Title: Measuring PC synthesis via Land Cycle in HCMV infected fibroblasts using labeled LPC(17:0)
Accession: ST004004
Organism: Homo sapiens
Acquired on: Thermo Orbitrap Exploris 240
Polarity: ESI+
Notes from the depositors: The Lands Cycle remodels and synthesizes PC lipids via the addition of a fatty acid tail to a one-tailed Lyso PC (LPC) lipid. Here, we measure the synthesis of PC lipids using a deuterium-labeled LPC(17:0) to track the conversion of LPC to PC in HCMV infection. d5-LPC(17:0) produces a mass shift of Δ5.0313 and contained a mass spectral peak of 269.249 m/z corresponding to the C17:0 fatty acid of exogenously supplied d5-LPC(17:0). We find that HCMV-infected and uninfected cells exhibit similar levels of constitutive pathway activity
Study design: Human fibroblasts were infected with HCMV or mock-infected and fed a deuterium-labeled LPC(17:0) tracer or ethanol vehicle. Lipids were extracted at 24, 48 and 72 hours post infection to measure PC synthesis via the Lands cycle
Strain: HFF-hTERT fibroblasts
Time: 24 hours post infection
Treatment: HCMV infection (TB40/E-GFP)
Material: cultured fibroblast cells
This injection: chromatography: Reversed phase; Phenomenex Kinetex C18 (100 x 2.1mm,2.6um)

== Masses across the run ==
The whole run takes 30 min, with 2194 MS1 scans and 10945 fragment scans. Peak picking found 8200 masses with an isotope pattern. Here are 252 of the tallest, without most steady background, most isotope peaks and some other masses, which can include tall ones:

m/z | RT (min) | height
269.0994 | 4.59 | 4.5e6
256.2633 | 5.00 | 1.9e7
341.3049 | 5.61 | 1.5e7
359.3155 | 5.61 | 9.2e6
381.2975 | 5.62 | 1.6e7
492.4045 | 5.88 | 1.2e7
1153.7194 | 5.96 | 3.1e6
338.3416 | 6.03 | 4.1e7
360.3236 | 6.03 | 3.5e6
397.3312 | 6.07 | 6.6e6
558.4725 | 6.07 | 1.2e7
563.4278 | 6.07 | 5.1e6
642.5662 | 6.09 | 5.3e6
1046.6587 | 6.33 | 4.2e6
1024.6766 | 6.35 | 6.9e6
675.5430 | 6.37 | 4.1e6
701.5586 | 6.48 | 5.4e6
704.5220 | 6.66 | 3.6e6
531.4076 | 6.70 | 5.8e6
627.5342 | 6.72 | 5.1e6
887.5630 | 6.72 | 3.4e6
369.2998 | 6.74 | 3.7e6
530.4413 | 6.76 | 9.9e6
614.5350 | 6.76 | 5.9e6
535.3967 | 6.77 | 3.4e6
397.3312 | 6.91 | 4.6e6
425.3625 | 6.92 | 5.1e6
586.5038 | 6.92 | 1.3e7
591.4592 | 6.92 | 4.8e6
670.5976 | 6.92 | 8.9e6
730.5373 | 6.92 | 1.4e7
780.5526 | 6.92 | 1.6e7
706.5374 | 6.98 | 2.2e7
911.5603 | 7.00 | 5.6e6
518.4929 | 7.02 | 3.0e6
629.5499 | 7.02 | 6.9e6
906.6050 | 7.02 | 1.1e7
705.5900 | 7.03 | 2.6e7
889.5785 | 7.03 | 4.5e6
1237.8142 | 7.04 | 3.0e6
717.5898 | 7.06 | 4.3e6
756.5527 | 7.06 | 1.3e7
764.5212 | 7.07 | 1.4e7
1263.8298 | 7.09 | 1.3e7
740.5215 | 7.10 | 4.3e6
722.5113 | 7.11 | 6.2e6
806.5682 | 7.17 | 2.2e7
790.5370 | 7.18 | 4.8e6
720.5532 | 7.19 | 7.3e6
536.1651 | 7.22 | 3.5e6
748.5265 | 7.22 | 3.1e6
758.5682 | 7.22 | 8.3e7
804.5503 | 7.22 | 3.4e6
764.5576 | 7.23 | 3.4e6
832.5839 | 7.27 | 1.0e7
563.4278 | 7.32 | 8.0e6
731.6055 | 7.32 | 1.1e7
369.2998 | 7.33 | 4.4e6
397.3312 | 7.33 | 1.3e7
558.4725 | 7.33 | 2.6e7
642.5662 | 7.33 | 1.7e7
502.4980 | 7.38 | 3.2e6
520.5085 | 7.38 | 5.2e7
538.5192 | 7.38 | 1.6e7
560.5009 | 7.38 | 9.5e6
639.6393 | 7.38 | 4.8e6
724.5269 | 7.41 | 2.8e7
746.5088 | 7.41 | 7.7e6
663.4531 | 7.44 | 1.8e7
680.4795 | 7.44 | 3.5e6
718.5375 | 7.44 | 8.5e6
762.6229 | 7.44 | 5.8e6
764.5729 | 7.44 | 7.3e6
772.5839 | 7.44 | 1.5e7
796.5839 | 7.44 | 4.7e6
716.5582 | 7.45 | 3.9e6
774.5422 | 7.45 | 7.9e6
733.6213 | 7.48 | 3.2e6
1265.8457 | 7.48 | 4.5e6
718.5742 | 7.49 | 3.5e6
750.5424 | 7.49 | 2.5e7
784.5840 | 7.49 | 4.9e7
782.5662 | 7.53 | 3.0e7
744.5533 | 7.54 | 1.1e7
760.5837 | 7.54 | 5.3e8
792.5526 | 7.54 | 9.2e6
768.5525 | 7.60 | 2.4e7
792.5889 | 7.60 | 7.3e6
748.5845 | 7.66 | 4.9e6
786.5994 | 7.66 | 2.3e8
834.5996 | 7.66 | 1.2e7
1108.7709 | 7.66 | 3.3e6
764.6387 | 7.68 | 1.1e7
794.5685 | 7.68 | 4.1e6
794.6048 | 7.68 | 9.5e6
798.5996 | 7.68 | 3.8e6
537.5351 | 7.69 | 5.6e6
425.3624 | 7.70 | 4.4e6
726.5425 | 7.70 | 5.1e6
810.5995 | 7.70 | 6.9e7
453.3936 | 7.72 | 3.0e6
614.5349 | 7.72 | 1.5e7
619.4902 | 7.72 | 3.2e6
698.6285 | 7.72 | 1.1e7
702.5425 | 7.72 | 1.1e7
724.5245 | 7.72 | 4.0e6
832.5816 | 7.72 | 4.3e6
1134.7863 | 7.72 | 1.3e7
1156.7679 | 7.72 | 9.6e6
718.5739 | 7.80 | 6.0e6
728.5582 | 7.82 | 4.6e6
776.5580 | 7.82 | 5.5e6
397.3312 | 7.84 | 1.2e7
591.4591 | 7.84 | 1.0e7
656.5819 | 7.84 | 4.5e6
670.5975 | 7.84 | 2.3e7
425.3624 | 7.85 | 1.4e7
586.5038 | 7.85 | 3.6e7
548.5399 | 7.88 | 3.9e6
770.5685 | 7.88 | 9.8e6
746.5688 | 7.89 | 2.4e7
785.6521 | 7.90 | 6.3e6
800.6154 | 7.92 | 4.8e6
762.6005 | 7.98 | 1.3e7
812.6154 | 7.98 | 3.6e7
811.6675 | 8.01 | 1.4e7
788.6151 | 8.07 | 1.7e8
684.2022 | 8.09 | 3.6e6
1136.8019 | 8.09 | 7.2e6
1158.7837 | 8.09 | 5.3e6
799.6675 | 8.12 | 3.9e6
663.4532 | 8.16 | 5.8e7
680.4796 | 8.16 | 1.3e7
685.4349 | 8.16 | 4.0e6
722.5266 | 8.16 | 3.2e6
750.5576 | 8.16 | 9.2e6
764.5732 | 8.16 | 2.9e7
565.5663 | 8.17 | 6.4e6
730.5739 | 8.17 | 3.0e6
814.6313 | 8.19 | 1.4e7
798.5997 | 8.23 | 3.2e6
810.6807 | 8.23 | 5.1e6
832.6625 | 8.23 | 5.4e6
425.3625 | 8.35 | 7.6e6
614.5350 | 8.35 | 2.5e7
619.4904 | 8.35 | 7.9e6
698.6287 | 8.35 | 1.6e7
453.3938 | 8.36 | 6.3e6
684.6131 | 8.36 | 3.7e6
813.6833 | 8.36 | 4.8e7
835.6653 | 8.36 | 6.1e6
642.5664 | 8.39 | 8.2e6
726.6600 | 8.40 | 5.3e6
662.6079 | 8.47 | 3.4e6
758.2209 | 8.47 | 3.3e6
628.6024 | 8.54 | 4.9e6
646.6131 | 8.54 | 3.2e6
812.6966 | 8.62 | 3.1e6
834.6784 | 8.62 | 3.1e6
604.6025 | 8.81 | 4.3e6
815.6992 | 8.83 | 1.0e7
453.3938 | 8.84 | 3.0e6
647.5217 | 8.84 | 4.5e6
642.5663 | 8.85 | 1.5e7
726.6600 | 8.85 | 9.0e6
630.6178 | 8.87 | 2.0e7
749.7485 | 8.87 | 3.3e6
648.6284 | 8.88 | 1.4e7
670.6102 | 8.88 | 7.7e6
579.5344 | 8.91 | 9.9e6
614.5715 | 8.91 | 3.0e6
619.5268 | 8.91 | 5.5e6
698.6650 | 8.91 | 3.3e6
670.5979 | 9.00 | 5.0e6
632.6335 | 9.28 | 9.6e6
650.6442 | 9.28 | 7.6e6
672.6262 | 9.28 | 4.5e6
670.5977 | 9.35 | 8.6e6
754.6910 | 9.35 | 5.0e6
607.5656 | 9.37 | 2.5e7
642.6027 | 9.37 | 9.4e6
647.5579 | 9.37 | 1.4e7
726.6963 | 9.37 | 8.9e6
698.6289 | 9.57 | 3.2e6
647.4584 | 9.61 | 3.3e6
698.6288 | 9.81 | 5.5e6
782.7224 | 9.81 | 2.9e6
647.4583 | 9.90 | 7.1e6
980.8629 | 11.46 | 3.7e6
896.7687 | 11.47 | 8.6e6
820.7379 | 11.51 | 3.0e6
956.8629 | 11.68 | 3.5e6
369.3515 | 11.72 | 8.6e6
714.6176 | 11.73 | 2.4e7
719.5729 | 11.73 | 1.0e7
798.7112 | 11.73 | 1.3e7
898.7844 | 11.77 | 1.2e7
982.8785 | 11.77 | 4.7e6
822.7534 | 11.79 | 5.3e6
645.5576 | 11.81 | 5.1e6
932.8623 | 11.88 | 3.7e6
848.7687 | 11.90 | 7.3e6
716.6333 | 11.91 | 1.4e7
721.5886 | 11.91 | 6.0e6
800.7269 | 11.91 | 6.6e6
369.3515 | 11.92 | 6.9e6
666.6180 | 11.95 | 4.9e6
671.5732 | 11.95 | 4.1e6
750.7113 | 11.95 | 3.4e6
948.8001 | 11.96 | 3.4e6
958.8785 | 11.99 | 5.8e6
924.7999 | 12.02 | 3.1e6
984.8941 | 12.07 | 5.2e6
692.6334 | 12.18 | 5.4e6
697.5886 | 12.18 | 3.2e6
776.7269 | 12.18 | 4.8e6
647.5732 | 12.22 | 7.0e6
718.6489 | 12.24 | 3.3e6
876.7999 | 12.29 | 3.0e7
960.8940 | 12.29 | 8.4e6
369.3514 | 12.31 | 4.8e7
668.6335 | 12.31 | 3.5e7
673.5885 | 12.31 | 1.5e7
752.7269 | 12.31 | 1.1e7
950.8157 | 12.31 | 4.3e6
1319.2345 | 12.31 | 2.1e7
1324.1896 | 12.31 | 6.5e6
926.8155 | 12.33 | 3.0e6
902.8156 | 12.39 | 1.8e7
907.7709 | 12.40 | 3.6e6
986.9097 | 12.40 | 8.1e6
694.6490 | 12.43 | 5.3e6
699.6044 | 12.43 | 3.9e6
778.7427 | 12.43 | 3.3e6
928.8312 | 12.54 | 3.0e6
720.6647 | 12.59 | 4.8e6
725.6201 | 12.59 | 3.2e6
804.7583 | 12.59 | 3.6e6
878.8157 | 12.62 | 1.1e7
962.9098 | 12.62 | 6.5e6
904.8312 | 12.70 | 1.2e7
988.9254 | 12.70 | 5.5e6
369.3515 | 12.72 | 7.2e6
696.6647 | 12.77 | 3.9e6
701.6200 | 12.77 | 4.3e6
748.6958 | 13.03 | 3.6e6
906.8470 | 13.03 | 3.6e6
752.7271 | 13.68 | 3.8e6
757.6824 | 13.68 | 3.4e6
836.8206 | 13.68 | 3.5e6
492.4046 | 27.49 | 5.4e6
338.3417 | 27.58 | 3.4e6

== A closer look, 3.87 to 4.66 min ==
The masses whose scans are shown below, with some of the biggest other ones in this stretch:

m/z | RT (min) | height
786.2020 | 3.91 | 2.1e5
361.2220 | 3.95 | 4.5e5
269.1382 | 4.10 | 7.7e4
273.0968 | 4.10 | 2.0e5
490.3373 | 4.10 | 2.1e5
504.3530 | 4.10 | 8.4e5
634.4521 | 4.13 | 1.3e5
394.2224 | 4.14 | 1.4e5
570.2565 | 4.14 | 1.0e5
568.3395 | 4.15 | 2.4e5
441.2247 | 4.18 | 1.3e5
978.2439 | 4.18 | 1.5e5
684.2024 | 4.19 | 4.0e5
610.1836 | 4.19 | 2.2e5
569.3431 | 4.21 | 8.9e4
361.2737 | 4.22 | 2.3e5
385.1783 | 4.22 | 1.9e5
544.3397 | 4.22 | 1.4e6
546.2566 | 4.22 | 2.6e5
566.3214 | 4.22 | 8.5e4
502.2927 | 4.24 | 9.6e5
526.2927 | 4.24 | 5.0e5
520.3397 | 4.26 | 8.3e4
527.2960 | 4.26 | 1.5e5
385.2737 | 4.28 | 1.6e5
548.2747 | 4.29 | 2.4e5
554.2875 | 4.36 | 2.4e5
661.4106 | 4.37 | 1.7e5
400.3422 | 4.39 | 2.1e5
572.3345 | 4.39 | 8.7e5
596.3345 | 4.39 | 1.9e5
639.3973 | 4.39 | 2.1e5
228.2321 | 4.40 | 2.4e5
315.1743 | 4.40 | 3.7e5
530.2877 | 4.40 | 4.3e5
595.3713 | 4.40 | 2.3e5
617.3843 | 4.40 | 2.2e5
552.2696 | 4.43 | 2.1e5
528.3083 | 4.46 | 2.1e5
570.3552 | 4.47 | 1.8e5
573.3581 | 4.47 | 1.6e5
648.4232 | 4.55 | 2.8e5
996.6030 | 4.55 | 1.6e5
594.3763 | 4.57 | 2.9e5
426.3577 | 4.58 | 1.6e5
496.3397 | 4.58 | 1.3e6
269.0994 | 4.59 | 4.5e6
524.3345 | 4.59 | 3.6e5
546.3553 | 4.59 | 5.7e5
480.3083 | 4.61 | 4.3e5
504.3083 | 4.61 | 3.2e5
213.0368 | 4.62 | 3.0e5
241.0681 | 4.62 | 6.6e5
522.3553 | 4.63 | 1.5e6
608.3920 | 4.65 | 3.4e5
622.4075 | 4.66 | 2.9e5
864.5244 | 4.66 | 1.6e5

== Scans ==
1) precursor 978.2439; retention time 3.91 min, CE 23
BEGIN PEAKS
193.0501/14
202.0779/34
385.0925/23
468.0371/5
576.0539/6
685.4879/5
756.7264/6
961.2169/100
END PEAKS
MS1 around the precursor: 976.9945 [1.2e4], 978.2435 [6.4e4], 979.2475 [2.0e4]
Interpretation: Likely O=C1OCCOC(=O)c2ccc(cc2)C(=O)OCCOC(=O)c2ccc(cc2)C(=O)OCCOC(=O)c2ccc(cc2)C(=O)OCCOC(=O)c2ccc(cc2)C(=O)OCCOC(=O)c2ccc1cc2 (C50H40O20, [M+NH4]+).
Assigned peaks:
  961.2169 C50H41O20+ (loss of NH3)
  385.0925 C20H17O8+
  202.0779 C16H10+•
  193.0501 C10H9O4+
Ranked candidates for C50H40O20 [M+NH4]+:
  O=C1OCCOC(=O)c2ccc(cc2)C(=O)OCCOC(=O)c2ccc(cc2)C(=O)OCCOC(=O)c2ccc(cc2)C(=O)OCCOC(=O)c2ccc(cc2)C(=O)OCCOC(=O)c2ccc1cc2 0.77
  not listed 0.23

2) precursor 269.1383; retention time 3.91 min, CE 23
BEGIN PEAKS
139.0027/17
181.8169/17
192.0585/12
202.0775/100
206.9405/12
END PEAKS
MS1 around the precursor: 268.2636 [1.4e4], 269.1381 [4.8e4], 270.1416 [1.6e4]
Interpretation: Best ion formula, uncertain: C14H21O5+. This scan alone may not settle the call. Much of the strong signal is not assigned to this ion.

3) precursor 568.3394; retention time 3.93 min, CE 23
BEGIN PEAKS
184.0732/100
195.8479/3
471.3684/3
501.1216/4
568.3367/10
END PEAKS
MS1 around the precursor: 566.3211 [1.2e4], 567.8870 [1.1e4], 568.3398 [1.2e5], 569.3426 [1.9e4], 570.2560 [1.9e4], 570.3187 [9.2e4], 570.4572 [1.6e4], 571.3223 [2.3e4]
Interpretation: A weak lead: LPC 22:6, C30H50NO7P, [M+H]+.
Assigned peaks:
  568.3367 precursor
  184.0732 C5H15NO4P+

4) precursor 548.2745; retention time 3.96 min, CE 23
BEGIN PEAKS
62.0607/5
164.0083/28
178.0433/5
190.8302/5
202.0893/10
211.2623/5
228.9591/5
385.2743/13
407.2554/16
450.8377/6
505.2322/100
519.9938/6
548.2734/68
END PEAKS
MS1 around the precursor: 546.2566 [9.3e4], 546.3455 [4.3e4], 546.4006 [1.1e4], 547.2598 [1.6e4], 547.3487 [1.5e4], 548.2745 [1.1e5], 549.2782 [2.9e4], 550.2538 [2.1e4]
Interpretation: A weak lead: LPE 22:6, C27H44NO7P, [M+Na]+.
Assigned peaks:
  548.2734 precursor
  505.2322 C25H39NaO7P+ (loss of C2H5N)
  407.2554 C25H36NaO3+ (loss of C2H8NO4P)
  385.2743 C25H37O3+ (loss of C2H7NNaO4P)
  164.0083 C2H8NNaO4P+
  62.0607 C2H8NO+

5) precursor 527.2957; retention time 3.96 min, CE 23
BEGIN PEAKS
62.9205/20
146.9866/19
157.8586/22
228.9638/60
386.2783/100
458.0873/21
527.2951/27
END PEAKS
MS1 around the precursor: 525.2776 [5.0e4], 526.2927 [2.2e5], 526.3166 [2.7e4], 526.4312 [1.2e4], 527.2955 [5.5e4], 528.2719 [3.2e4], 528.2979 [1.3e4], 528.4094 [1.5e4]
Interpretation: Best ion formula, uncertain: C27H45NO7P+. The selected precursor is its M+1 isotope peak.

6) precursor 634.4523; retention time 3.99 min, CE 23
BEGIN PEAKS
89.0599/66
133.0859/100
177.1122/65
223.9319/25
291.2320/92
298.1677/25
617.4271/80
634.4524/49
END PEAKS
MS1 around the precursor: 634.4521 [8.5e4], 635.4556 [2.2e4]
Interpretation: Tentatively Nonoxynol-9, CCCCCCCCCc1ccc(OCCOCCOCCOCCOCCOCCOCCOCCOCCO)cc1 (C33H60O10, [M+NH4]+). Likely class: Phenol ethers.
Assigned peaks:
  634.4524 precursor
  617.4271 C33H61O10+ (loss of NH3)
  291.2320 C19H31O2+
  177.1122 C8H17O4+
  133.0859 C6H13O3+
  89.0599 C4H9O2+
Ranked candidates for C33H60O10 [M+NH4]+:
  Nonoxynol-9, CCCCCCCCCc1ccc(OCCOCCOCCOCCOCCOCCOCCOCCOCCO)cc1 0.63
  CCCCCCC(C)(C)c1ccc(OCCOCCOCCOCCOCCOCCOCCOCCOCCO)cc1 0.07
  CCC(C)CCC(CC)c1ccc(OCCOCCOCCOCCOCCOCCOCCOCCOCCO)cc1 0.06
  CCC(C)CC(C)(CC)c1ccc(OCCOCCOCCOCCOCCOCCOCCOCCOCCO)cc1 0.04
  not listed 0.20

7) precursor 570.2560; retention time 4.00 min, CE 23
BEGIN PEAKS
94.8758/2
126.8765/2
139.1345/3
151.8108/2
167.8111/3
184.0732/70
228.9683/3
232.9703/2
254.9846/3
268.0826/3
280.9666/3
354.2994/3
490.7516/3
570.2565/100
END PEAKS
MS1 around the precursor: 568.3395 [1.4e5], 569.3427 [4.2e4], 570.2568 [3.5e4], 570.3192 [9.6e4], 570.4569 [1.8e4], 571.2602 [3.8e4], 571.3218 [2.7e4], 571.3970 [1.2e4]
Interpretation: No annotation. The spectrum may be mixed.

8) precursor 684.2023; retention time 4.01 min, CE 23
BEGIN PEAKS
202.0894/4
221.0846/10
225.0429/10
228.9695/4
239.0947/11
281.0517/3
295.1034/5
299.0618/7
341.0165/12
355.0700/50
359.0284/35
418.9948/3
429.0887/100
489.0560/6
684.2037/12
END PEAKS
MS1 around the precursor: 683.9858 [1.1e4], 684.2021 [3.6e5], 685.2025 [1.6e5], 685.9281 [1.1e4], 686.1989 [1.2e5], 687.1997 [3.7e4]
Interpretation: Reads as siloxane background ion.

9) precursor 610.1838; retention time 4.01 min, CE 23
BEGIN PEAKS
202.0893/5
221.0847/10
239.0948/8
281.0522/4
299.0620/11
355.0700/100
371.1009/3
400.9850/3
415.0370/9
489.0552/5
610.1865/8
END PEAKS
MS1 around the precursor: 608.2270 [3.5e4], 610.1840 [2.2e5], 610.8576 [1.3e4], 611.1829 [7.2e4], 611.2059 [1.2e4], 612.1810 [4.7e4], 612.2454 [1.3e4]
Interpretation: Reads as siloxane background ion.

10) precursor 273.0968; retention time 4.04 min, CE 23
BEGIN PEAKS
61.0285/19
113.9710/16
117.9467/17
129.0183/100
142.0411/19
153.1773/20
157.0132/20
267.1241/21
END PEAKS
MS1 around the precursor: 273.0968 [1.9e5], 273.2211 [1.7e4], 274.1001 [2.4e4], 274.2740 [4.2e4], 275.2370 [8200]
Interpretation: Best ion formula, uncertain: C12H17O7+.
Assigned peaks:
  157.0132 C6H5O5+ (loss of C6H12O2)
  142.0411 C10H6O+•
  129.0183 C5H5O4+ (loss of C7H12O3)
  61.0285 C2H5O2+

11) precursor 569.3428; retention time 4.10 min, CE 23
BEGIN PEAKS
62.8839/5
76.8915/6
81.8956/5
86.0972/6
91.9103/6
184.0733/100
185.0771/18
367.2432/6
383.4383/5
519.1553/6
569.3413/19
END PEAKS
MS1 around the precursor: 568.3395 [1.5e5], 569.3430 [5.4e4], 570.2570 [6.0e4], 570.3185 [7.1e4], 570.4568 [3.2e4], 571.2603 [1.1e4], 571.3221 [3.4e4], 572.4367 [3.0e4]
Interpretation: Likely the lipid LPC 22:6 (C30H50NO7P, [M+H]+). The selected precursor is its M+1 isotope peak.

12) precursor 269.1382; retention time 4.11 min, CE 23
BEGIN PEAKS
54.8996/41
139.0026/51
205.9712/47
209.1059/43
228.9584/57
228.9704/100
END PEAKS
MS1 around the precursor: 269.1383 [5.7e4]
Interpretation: The ion is C14H21O5+. This scan alone may not settle the call.

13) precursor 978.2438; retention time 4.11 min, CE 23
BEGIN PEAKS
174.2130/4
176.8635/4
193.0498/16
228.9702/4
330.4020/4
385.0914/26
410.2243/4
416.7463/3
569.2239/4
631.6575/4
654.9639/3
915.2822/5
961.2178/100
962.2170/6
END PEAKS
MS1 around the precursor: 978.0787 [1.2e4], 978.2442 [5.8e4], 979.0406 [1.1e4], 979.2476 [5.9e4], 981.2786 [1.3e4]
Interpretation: Likely O=C1OCCOC(=O)c2ccc(cc2)C(=O)OCCOC(=O)c2ccc(cc2)C(=O)OCCOC(=O)c2ccc(cc2)C(=O)OCCOC(=O)c2ccc(cc2)C(=O)OCCOC(=O)c2ccc1cc2 (C50H40O20, [M+NH4]+).
Assigned peaks:
  961.2178 C50H41O20+ (loss of NH3)
  385.0914 C20H17O8+
  193.0498 C10H9O4+
Ranked candidates for C50H40O20 [M+NH4]+:
  O=C1OCCOC(=O)c2ccc(cc2)C(=O)OCCOC(=O)c2ccc(cc2)C(=O)OCCOC(=O)c2ccc(cc2)C(=O)OCCOC(=O)c2ccc(cc2)C(=O)OCCOC(=O)c2ccc1cc2 0.79
  not listed 0.21

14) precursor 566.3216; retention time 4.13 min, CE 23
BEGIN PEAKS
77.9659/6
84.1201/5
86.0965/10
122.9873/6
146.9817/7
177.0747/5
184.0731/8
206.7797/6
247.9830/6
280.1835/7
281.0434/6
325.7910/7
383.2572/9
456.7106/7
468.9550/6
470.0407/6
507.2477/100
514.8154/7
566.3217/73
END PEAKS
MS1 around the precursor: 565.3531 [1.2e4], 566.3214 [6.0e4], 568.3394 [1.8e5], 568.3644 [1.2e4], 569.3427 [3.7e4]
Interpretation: A weak lead: LPC 20:4, C28H50NO7P, [M+Na]+.
Assigned peaks:
  566.3217 precursor
  507.2477 C25H41NaO7P+ (loss of C3H9N)
  383.2572 C25H35O3+
  146.9817 C2H5NaO4P+
  86.0965 C5H12N+

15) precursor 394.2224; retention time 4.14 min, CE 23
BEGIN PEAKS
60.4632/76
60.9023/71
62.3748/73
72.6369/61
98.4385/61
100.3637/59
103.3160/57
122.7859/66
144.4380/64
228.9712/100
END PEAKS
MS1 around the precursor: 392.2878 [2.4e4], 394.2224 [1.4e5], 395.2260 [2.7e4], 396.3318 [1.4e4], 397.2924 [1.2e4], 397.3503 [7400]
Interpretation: Best ion formula, uncertain: C21H32NO6+. Another ion of the same compound would help confirm this. Much of the strong signal is not assigned to this ion.

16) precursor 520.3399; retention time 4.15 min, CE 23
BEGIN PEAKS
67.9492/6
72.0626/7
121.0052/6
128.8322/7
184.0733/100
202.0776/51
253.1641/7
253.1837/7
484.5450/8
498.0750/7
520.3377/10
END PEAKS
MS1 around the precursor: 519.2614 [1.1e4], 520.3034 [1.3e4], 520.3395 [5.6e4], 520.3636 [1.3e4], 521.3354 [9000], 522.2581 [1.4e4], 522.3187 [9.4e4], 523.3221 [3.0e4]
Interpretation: A weak lead: LPC 18:2, C26H50NO7P, [M+H]+.
Assigned peaks:
  520.3377 precursor
  184.0733 C5H15NO4P+
  121.0052 C3H6O3P+

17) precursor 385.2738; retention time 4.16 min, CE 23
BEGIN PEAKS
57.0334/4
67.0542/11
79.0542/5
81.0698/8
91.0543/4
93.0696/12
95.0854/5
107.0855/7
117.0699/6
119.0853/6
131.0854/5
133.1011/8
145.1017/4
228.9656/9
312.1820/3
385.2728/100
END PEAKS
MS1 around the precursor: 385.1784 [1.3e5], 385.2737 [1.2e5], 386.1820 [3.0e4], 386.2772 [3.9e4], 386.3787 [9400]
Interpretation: This mass peaks at the same time as that of scan 4, which has this ion among its fragments, so it may be a piece formed before the scan. Going by this scan only: The ion is C25H37O3+.
Assigned peaks:
  385.2728 precursor
  145.1017 C11H13+
  133.1011 C10H13+
  131.0854 C10H11+
  119.0853 C9H11+
  117.0699 C9H9+
  107.0855 C8H11+
  95.0854 C7H11+
  93.0696 C7H9+
  91.0543 C7H7+
  81.0698 C6H9+
  79.0542 C6H7+
  67.0542 C5H7+
  57.0334 C3H5O+

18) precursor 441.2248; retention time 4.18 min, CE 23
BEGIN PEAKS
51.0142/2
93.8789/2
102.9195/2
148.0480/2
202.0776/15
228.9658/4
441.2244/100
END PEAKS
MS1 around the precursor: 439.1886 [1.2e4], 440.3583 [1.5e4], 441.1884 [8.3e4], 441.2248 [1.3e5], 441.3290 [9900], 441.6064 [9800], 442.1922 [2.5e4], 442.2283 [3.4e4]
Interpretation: Best ion formula, uncertain: C24H34NaO6+. Another ion of the same compound would help confirm this.
Assigned peaks:
  441.2244 precursor
  202.0776 C16H10+•

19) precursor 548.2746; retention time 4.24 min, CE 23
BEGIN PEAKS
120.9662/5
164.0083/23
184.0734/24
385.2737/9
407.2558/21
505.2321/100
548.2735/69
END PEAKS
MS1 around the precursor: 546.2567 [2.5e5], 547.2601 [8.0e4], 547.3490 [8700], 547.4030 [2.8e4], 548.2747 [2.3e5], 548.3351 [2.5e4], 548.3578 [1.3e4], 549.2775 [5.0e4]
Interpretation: The ion is C27H44NNaO7P+. Likely class: Glycerophospholipids.
Assigned peaks:
  548.2735 precursor
  505.2321 C25H39NaO7P+ (loss of C2H5N)
  385.2737 C25H37O3+ (loss of C2H7NNaO4P)
  164.0083 C2H8NNaO4P+

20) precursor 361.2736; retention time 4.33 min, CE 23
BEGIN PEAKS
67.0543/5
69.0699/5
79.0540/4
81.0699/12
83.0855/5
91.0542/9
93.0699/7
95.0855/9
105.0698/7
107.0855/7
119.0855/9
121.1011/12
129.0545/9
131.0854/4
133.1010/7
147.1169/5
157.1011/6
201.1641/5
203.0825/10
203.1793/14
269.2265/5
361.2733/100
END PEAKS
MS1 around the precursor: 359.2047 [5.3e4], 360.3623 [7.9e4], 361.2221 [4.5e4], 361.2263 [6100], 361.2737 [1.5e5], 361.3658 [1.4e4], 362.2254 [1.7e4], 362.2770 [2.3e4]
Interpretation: The ion is C23H37O3+.
Assigned peaks:
  361.2733 precursor
  269.2265 C20H29+ (loss of C3H8O3)
  203.1793 C15H23+ (loss of C8H14O3)
  201.1641 C15H21+ (loss of C8H16O3)
  157.1011 C12H13+
  147.1169 C11H15+
  133.1010 C10H13+
  131.0854 C10H11+
  129.0545 C6H9O3+
  121.1011 C9H13+
  119.0855 C9H11+
  107.0855 C8H11+
  105.0698 C8H9+
  95.0855 C7H11+
  93.0699 C7H9+
  91.0542 C7H7+
  83.0855 C6H11+
  81.0699 C6H9+
  79.0540 C6H7+
  69.0699 C5H9+
  67.0543 C5H7+

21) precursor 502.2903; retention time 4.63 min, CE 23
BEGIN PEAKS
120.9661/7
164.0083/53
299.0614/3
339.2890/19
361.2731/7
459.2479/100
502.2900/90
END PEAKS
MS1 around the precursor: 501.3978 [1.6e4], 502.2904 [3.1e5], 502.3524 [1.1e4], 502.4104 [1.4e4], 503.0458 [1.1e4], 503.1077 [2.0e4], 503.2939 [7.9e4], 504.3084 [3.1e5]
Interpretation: C23H46NO7P, [M+Na]+: LPE 18:1 or an isomer (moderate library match). Compound class: lysophosphatidylethanolamine.
Assigned peaks:
  502.2900 precursor
  459.2479 C21H41NaO7P+ (loss of C2H5N)
  339.2890 C21H39O3+ (loss of C2H7NNaO4P)
  164.0083 C2H8NNaO4P+

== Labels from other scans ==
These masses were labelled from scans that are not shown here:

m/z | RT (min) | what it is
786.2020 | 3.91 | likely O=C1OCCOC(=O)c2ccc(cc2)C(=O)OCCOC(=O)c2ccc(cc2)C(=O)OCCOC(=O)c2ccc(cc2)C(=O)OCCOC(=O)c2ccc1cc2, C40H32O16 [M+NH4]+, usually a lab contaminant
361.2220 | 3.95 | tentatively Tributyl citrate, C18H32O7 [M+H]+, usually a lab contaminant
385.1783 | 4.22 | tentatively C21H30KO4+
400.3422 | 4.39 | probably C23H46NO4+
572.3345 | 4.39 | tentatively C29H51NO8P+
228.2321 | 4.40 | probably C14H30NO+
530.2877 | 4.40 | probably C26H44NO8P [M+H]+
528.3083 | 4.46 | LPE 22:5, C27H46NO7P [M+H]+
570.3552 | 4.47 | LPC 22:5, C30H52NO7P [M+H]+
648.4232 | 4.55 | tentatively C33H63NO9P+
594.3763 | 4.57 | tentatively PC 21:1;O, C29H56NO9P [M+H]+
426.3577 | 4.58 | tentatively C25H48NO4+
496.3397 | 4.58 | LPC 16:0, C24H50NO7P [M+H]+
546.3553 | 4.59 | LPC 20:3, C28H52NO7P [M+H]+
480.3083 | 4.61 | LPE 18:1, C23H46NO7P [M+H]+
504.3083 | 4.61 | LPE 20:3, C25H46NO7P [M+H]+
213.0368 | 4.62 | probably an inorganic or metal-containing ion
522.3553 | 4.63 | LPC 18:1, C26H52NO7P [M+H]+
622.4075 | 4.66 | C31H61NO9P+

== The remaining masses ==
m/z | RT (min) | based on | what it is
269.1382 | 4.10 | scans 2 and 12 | tentatively C14H21O5+ (the spectrum may be mixed)
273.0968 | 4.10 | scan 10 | tentatively C12H17O7+
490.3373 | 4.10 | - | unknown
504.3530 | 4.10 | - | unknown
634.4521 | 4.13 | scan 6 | tentatively Nonoxynol-9, C33H60O10 [M+NH4]+, usually a lab contaminant
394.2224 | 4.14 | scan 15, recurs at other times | tentatively C21H32NO6+ (the spectrum may be mixed) (perhaps background, or a peak's tail)
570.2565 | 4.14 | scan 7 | unknown
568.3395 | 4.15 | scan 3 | tentatively LPC 22:6, C30H50NO7P [M+H]+
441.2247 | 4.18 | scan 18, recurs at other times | tentatively C24H34NaO6+ (perhaps background, or a peak's tail)
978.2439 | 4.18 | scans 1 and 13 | likely O=C1OCCOC(=O)c2ccc(cc2)C(=O)OCCOC(=O)c2ccc(cc2)C(=O)OCCOC(=O)c2ccc(cc2)C(=O)OCCOC(=O)c2ccc(cc2)C(=O)OCCOC(=O)c2ccc1cc2, C50H40O20 [M+NH4]+, usually a lab contaminant
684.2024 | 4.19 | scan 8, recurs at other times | probably a siloxane background ion (perhaps background, or a peak's tail)
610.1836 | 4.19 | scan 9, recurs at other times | probably a siloxane background ion (perhaps background, or a peak's tail)
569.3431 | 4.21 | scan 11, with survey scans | probably an isotope peak of 568.3395
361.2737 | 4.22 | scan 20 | C23H37O3+
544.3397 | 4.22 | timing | probably [M+H]+ of the molecule that gives 566.3214 (tentatively LPC 20:4)
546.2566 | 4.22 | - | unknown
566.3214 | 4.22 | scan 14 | tentatively LPC 20:4, C28H50NO7P [M+Na]+
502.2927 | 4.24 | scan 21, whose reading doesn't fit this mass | unknown
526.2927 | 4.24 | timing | probably [M+H]+ of the molecule that gives 548.2747 (tentatively LPE 22:6)
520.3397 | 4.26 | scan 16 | tentatively LPC 18:2, C26H50NO7P [M+H]+
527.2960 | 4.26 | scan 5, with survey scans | probably an isotope peak of 526.2927
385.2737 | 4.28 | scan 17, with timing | C25H37O3+, probably an in-source fragment of the molecule that gives 548.2747 (tentatively LPE 22:6)
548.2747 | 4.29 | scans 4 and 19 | tentatively LPE 22:6, C27H44NO7P [M+Na]+
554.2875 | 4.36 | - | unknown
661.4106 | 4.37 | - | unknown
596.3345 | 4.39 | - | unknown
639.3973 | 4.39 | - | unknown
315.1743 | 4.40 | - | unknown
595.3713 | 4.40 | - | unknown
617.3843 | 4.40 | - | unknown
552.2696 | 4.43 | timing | probably [M+Na]+ of the molecule that gives 530.2877 (C26H44NO8P)
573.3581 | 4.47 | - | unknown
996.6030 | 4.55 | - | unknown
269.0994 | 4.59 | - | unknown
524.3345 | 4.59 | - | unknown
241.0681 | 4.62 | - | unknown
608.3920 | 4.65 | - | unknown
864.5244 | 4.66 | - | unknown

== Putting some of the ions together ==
- At 4.22 min, 2 masses probably come from one molecule, tentatively LPC 20:4 (C28H50NO7P): 566.3214 [M+Na]+ and 544.3397 [M+H]+.
- At 4.29 min, 3 masses probably come from one molecule, tentatively LPE 22:6 (C27H44NO7P): 548.2747 [M+Na]+, 526.2927 [M+H]+ and 385.2737 fragment.
- At 4.40 min, 2 masses probably come from one molecule, C26H44NO8P: 530.2877 [M+H]+ and 552.2696 [M+Na]+.